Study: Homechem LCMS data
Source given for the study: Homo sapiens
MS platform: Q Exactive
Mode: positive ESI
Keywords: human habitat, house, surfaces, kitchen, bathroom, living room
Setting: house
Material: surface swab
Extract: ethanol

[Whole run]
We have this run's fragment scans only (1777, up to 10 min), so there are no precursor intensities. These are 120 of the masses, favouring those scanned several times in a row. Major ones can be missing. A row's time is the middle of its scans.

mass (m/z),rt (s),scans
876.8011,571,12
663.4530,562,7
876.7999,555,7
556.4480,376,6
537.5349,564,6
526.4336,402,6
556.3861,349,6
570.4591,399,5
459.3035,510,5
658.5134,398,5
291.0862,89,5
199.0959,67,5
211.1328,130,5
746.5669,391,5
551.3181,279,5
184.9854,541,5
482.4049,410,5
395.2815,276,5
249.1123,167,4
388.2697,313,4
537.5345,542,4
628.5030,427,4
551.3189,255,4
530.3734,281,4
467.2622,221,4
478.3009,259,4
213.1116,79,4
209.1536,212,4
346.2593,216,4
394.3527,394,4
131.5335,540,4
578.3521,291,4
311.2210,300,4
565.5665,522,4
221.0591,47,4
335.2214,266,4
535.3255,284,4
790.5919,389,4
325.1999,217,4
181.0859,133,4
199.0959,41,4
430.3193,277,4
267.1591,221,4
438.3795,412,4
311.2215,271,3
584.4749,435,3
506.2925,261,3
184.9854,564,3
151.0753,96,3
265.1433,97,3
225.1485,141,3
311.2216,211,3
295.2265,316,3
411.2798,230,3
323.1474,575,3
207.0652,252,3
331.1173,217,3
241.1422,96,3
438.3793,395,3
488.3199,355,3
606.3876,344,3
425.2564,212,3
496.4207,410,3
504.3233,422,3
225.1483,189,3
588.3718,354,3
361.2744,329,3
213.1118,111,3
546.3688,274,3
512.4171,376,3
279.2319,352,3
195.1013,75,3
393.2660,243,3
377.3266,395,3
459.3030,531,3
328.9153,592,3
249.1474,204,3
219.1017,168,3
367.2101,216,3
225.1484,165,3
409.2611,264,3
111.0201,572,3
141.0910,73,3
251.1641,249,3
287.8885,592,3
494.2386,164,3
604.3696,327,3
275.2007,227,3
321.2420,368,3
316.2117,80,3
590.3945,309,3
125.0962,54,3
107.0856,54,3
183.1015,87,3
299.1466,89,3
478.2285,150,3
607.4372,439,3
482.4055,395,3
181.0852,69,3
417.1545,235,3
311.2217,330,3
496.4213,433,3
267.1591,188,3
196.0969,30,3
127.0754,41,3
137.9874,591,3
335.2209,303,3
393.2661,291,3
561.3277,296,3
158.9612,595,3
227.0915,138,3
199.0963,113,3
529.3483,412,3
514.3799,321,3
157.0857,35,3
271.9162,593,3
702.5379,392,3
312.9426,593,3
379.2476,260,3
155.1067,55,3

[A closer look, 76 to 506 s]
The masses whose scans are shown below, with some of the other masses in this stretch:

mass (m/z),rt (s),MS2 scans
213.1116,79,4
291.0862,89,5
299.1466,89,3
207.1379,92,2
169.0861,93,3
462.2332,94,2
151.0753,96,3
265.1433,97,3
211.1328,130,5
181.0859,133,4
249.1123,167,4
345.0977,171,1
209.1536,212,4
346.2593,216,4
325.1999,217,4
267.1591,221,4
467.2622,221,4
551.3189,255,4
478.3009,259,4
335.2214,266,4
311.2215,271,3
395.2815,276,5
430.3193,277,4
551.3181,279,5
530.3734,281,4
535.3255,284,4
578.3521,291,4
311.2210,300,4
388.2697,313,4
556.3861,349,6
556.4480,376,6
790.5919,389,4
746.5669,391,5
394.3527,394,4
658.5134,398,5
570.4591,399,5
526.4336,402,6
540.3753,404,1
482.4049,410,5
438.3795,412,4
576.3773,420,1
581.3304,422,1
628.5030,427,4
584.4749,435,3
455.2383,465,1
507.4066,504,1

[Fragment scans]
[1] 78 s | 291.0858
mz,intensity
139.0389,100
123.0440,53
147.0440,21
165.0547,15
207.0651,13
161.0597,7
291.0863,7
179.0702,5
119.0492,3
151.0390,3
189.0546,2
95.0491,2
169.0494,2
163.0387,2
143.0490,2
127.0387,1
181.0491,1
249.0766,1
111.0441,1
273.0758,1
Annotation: Putatively epicatechin (C15H14O6, [M+H]+): Oc1cc(O)c2c(c1)OC(c1ccc(O)c(O)c1)C(O)C2 The spectrum does not separate it from 3`,4,4`,5,7-Pentahydroxyflavan (Oc1cc(O)c2c(c1)OC(c1ccc(O)c(O)c1)CC2O).
Peak formulas, by exact mass: 291.0863 C15H15O6+ precursor | 273.0758 C15H13O5+ | 249.0766 C13H13O5+ | 207.0651 C11H11O4+ | 189.0546 C11H9O3+ | 181.0491 C9H9O4+ | 179.0702 C10H11O3+ | 169.0494 C8H9O4+ | 165.0547 C9H9O3+ | 163.0387 C9H7O3+ | 161.0597 C10H9O2+ | 151.0390 C8H7O3+ | 147.0440 C9H7O2+ | 143.0490 C10H7O+ | 139.0389 C7H7O3+ | 127.0387 C6H7O3+ | 123.0440 C7H7O2+ | 119.0492 C8H7O+ | 111.0441 C6H7O2+ | 95.0491 C6H7O+

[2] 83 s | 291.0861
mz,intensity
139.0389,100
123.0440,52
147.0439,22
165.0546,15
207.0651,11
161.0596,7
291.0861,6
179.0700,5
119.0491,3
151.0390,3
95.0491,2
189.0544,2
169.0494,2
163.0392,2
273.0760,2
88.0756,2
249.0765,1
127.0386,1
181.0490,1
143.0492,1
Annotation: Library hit: epicatechin; C15H14O6; [M+H]+; Oc1cc(O)c2c(c1)OC(c1ccc(O)c(O)c1)C(O)C2. The isomer 3`,4,4`,5,7-Pentahydroxyflavan (Oc1cc(O)c2c(c1)OC(c1ccc(O)c(O)c1)CC2O) fits about as well.
Peak formulas, by exact mass: 291.0861 C15H15O6+ precursor | 273.0760 C15H13O5+ | 249.0765 C13H13O5+ | 207.0651 C11H11O4+ | 189.0544 C11H9O3+ | 181.0490 C9H9O4+ | 179.0700 C10H11O3+ | 169.0494 C8H9O4+ | 165.0546 C9H9O3+ | 163.0392 C9H7O3+ | 161.0596 C10H9O2+ | 151.0390 C8H7O3+ | 147.0439 C9H7O2+ | 143.0492 C10H7O+ | 139.0389 C7H7O3+ | 127.0386 C6H7O3+ | 123.0440 C7H7O2+ | 119.0491 C8H7O+ | 95.0491 C6H7O+

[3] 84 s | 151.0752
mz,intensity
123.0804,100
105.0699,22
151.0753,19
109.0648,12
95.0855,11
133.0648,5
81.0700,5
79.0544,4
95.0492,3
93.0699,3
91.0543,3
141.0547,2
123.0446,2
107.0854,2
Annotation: Composition C9H11O2+; not identified further. Estimated probability 1.00.
Peak formulas, by exact mass: 151.0753 C9H11O2+ precursor | 133.0648 C9H9O+ | 109.0648 C7H9O+ | 105.0699 C8H9+ | 95.0855 C7H11+ | 81.0700 C6H9+

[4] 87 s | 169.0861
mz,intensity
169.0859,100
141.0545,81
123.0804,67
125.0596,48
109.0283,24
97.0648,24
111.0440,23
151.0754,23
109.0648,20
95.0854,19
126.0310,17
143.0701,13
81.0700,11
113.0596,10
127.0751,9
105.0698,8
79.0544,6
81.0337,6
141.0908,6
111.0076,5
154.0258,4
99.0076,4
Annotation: Composition C9H13O3+; not identified further. Estimated probability 1.00.
Peak formulas, by exact mass: 169.0859 C9H13O3+ precursor | 151.0754 C9H11O2+ | 143.0701 C7H11O3+ | 141.0908 C8H13O2+ | 141.0545 C7H9O3+ | 127.0751 C7H11O2+ | 126.0310 C6H6O3+• | 125.0596 C7H9O2+ | 113.0596 C6H9O2+ | 111.0440 C6H7O2+ | 111.0076 C5H3O3+ | 109.0648 C7H9O+ | 109.0283 C6H5O2+ | 105.0698 C8H9+ | 99.0076 C4H3O3+ | 97.0648 C6H9O+ | 95.0854 C7H11+ | 81.0700 C6H9+ | 81.0337 C5H5O+ | 79.0544 C6H7+

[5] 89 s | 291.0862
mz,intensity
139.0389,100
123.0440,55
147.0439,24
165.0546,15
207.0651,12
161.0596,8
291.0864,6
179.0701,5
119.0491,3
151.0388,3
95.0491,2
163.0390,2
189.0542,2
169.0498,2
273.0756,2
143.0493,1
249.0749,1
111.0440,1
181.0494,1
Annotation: Level 2: epicatechin | C15H14O6 | [M+H]+ | Oc1cc(O)c2c(c1)OC(c1ccc(O)c(O)c1)C(O)C2 Could also be 3`,4,4`,5,7-Pentahydroxyflavan (Oc1cc(O)c2c(c1)OC(c1ccc(O)c(O)c1)CC2O).
Peak formulas, by exact mass: 291.0864 C15H15O6+ precursor | 273.0756 C15H13O5+ | 249.0749 C13H13O5+ | 207.0651 C11H11O4+ | 189.0542 C11H9O3+ | 181.0494 C9H9O4+ | 179.0701 C10H11O3+ | 169.0498 C8H9O4+ | 165.0546 C9H9O3+ | 163.0390 C9H7O3+ | 161.0596 C10H9O2+ | 151.0388 C8H7O3+ | 147.0439 C9H7O2+ | 143.0493 C10H7O+ | 139.0389 C7H7O3+ | 123.0440 C7H7O2+ | 119.0491 C8H7O+ | 111.0440 C6H7O2+ | 95.0491 C6H7O+

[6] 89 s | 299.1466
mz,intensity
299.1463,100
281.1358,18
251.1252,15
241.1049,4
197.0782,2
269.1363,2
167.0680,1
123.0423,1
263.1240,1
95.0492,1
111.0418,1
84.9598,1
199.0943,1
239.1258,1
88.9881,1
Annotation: Ion C13H24NaO6+, likely [M+Na]+ of C13H24O6; structure open. Estimated probability 0.94.
Peak formulas, by exact mass: 299.1463 C13H24NaO6+ precursor | 281.1358 C13H22NaO5+ | 269.1363 C12H22NaO5+ | 251.1252 C12H20NaO4+ | 241.1049 C10H18NaO5+ | 197.0782 C8H14NaO4+ | 167.0680 C7H12NaO3+ | 123.0423 C5H8NaO2+

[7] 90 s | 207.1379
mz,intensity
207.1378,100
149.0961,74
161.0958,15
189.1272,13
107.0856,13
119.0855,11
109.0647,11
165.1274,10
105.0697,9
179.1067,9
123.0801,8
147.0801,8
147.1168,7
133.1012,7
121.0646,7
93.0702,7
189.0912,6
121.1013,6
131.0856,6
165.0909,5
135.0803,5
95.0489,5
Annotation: Composition C13H19O2+; not identified further. Estimated probability 1.00.
Peak formulas, by exact mass: 207.1378 C13H19O2+ precursor | 189.1272 C13H17O+ | 179.1067 C11H15O2+ | 165.1274 C11H17O+ | 165.0909 C10H13O2+ | 161.0958 C11H13O+ | 149.0961 C10H13O+ | 147.1168 C11H15+ | 147.0801 C10H11O+ | 133.1012 C10H13+ | 131.0856 C10H11+ | 121.0646 C8H9O+ | 119.0855 C9H11+ | 109.0647 C7H9O+ | 107.0856 C8H11+ | 105.0697 C8H9+ | 95.0489 C6H7O+ | 93.0702 C7H9+

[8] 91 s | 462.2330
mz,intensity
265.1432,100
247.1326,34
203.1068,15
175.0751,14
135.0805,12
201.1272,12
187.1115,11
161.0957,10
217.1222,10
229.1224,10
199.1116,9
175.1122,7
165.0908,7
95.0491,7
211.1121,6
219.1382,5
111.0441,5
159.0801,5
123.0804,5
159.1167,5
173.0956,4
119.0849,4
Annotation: Ion C21H36NO10+, likely [M+NH4]+ of C21H32O10; structure open. Estimated probability 0.97. Class: Prenol lipids.
Peak formulas, by exact mass: 265.1432 C15H21O4+ | 247.1326 C15H19O3+ | 229.1224 C15H17O2+ | 219.1382 C14H19O2+ | 217.1222 C14H17O2+ | 211.1121 C15H15O+ | 203.1068 C13H15O2+ | 201.1272 C14H17O+ | 199.1116 C14H15O+ | 187.1115 C13H15O+ | 175.1122 C12H15O+ | 175.0751 C11H11O2+ | 173.0956 C12H13O+ | 165.0908 C10H13O2+ | 161.0957 C11H13O+ | 159.1167 C12H15+ | 159.0801 C11H11O+ | 119.0849 C9H11+ | 111.0441 C6H7O2+ | 95.0491 C6H7O+
Candidates for C21H32O10 [M+NH4]+, with the chance of each: dihydrophaseic acid 4-O-glucoside, CC(C=CC1(O)C2(C)COC1(C)CC(OC1OC(CO)C(O)C(O)C1O)C2)=CC(=O)O 0.27 | CC1C2(OC3OC(CO)C(O)C(O)C3O)CC34CC(=O)OC3(CC(O)C4C)C1(C)CO2 0.05 | something else 0.68

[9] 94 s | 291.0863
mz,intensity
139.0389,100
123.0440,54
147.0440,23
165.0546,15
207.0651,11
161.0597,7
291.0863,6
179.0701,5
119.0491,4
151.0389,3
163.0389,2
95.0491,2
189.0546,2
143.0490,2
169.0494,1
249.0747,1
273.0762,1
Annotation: epicatechin, C15H14O6, [M+H]+, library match (level 2). SMILES Oc1cc(O)c2c(c1)OC(c1ccc(O)c(O)c1)C(O)C2 The spectrum does not separate it from 3`,4,4`,5,7-Pentahydroxyflavan (Oc1cc(O)c2c(c1)OC(c1ccc(O)c(O)c1)CC2O).
Peak formulas, by exact mass: 291.0863 C15H15O6+ precursor | 273.0762 C15H13O5+ | 249.0747 C13H13O5+ | 207.0651 C11H11O4+ | 189.0546 C11H9O3+ | 179.0701 C10H11O3+ | 169.0494 C8H9O4+ | 165.0546 C9H9O3+ | 163.0389 C9H7O3+ | 161.0597 C10H9O2+ | 151.0389 C8H7O3+ | 147.0440 C9H7O2+ | 143.0490 C10H7O+ | 139.0389 C7H7O3+ | 123.0440 C7H7O2+ | 119.0491 C8H7O+ | 95.0491 C6H7O+

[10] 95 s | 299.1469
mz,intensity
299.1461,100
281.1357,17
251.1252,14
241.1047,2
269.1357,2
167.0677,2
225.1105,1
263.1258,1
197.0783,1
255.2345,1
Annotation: Ion C13H24NaO6+, likely [M+Na]+ of C13H24O6; structure open. Estimated probability 0.96.
Peak formulas, by exact mass: 299.1461 C13H24NaO6+ precursor | 281.1357 C13H22NaO5+ | 269.1357 C12H22NaO5+ | 251.1252 C12H20NaO4+ | 241.1047 C10H18NaO5+ | 225.1105 C10H18NaO4+ | 167.0677 C7H12NaO3+

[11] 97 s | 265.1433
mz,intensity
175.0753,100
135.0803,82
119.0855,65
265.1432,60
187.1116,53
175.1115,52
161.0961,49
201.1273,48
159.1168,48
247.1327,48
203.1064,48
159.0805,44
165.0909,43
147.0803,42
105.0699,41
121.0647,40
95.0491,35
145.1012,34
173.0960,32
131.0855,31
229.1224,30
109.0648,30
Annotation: Composition C15H21O4+; not identified further. Estimated probability 1.00.
Peak formulas, by exact mass: 265.1432 C15H21O4+ precursor | 247.1327 C15H19O3+ | 229.1224 C15H17O2+ | 203.1064 C13H15O2+ | 201.1273 C14H17O+ | 187.1116 C13H15O+ | 175.1115 C12H15O+ | 175.0753 C11H11O2+ | 173.0960 C12H13O+ | 165.0909 C10H13O2+ | 161.0961 C11H13O+ | 159.1168 C12H15+ | 159.0805 C11H11O+ | 147.0803 C10H11O+ | 145.1012 C11H13+ | 131.0855 C10H11+ | 121.0647 C8H9O+ | 119.0855 C9H11+ | 109.0648 C7H9O+ | 105.0699 C8H9+ | 95.0491 C6H7O+

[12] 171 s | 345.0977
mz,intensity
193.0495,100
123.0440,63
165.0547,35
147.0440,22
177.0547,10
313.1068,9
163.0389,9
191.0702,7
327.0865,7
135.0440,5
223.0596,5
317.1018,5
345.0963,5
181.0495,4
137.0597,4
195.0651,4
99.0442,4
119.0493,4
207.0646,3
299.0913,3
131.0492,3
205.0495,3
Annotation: Ion C18H17O7+, likely [M+H]+ of C18H16O7; structure open. Estimated probability 0.83.
Peak formulas, by exact mass: 345.0963 C18H17O7+ precursor | 327.0865 C18H15O6+ | 317.1018 C17H17O6+ | 223.0596 C11H11O5+ | 193.0495 C10H9O4+ | 191.0702 C11H11O3+ | 181.0495 C9H9O4+ | 177.0547 C10H9O3+ | 165.0547 C9H9O3+ | 163.0389 C9H7O3+ | 147.0440 C9H7O2+ | 137.0597 C8H9O2+ | 135.0440 C8H7O2+ | 123.0440 C7H7O2+

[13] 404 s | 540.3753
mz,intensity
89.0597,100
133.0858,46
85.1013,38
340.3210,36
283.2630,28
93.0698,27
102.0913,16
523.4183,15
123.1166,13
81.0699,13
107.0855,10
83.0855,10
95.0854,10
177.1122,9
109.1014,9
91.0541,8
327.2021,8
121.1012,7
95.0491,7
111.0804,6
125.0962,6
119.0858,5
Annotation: Ranked ion formulas (unconfirmed): C26H54NO10+, score 0.35. By mass alone: 123.1166 C9H15+, 119.0858 C9H11+, 111.0804 C7H11O+, 109.1014 C8H13+, 107.0855 C8H11+, 102.0913 C5H12NO+, 95.0854 C7H11+, 95.0491 C6H7O+, 93.0698 C7H9+, 91.0541 C7H7+, 89.0597 C4H9O2+, 85.1013 C6H13+, 83.0855 C6H11+, 81.0699 C6H9+. Commonly read as 89.0597 (polyethylene glycol unit), though other structures fit.

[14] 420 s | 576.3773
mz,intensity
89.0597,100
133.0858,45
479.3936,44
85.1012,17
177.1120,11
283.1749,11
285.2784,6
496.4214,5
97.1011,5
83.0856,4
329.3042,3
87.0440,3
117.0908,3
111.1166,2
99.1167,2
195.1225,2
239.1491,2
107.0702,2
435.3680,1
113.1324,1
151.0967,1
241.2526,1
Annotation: Tentatively CCCCCCCCCCCCCCOCCOCCOCCOCCOCCOCCOS(=O)(=O)O or a related isomer (C26H54O10S, [M+NH4]+). Estimated probability 0.54.
Peak formulas, by exact mass: 479.3936 C26H55O7+ | 285.2784 C18H37O2+ | 283.1749 C12H27O7+ | 177.1120 C8H17O4+ | 133.0858 C6H13O3+ | 97.1011 C7H13+ | 89.0597 C4H9O2+ | 85.1012 C6H13+

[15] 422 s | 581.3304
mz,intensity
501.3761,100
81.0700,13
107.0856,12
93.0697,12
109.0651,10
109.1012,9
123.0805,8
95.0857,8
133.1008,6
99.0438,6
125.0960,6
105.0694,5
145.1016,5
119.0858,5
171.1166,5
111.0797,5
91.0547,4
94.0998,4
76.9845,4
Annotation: Elutes with scan 14, and the two masses fit one molecule, C26H54O10S, as [M+NH4]+ there and [M+Na]+ here. From this scan alone: By mass alone: 133.1008 C10H13+, 109.1012 C8H13+, 109.0651 C7H9O+, 107.0856 C8H11+, 105.0694 C8H9+, 95.0857 C7H11+, 93.0697 C7H9+, 81.0700 C6H9+.

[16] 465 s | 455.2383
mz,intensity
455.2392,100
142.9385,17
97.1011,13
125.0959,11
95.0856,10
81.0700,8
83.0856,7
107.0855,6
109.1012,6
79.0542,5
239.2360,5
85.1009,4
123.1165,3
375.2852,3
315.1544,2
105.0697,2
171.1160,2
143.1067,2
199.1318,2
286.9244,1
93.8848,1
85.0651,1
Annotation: By mass alone: 171.1160 C13H15+, 143.1067 C8H15O2+, 123.1165 C9H15+, 109.1012 C8H13+, 107.0855 C8H11+, 105.0697 C8H9+, 97.1011 C7H13+, 95.0856 C7H11+, 85.1009 C6H13+, 85.0651 C5H9O+, 83.0856 C6H11+, 81.0700 C6H9+, 79.0542 C6H7+.

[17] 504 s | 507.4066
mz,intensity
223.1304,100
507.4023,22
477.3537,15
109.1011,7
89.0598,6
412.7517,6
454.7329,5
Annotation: By mass alone: 109.1011 C8H13+, 89.0598 C4H9O2+.

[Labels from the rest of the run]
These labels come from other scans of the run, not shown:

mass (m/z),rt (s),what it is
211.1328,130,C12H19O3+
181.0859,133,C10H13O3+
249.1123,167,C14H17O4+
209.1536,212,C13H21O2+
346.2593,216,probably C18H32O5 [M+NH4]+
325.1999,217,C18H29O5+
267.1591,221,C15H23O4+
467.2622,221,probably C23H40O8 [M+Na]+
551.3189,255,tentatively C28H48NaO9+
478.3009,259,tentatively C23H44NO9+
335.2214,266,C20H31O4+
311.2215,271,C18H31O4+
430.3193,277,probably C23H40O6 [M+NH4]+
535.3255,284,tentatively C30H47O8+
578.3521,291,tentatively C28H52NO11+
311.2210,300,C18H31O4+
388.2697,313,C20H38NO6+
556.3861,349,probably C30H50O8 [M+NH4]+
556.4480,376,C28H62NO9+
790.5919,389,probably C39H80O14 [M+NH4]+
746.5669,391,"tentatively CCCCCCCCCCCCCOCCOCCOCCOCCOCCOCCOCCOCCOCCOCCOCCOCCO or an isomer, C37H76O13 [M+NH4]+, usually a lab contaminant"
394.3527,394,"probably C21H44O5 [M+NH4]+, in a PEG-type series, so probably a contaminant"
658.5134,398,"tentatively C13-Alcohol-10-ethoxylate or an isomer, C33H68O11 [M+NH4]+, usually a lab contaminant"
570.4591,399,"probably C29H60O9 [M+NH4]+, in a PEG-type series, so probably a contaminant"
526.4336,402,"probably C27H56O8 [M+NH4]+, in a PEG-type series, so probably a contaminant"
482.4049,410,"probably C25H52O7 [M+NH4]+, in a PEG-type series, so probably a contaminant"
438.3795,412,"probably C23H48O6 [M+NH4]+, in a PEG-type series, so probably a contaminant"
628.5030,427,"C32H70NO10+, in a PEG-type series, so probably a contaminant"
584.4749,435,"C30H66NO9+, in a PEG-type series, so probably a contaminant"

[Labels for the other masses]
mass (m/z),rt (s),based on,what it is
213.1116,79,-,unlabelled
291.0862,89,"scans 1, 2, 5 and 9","putatively epicatechin or an isomer, C15H14O6 [M+H]+"
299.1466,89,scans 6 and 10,probably C13H24O6 [M+Na]+
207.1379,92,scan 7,C13H19O2+
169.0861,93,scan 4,C9H13O3+
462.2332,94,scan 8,probably C21H32O10 [M+NH4]+
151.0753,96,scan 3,C9H11O2+
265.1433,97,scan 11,C15H21O4+
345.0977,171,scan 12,probably C18H16O7 [M+H]+
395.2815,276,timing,probably [M+H-H2O]+ of the molecule that gives 430.3193 (C23H40O6)
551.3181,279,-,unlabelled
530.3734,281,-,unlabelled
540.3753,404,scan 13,unlabelled
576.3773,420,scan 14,"tentatively CCCCCCCCCCCCCCOCCOCCOCCOCCOCCOCCOS(=O)(=O)O or an isomer, C26H54O10S [M+NH4]+, usually a lab contaminant"
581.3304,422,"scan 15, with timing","probably [M+Na]+ of the molecule that gives 576.3773 (tentatively CCCCCCCCCCCCCCOCCOCCOCCOCCOCCOCCOS(=O)(=O)O or an isomer), usually a lab contaminant"
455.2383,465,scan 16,unlabelled
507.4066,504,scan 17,unlabelled

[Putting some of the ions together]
- At 277 s, 2 masses probably come from one molecule, C23H40O6: 430.3193 [M+NH4]+ and 395.2815 [M+H-H2O]+.
- At 420 s, 2 masses probably come from one molecule, tentatively CCCCCCCCCCCCCCOCCOCCOCCOCCOCCOCCOS(=O)(=O)O or an isomer (C26H54O10S), usually a lab contaminant: 576.3773 [M+NH4]+ and 581.3304 [M+Na]+.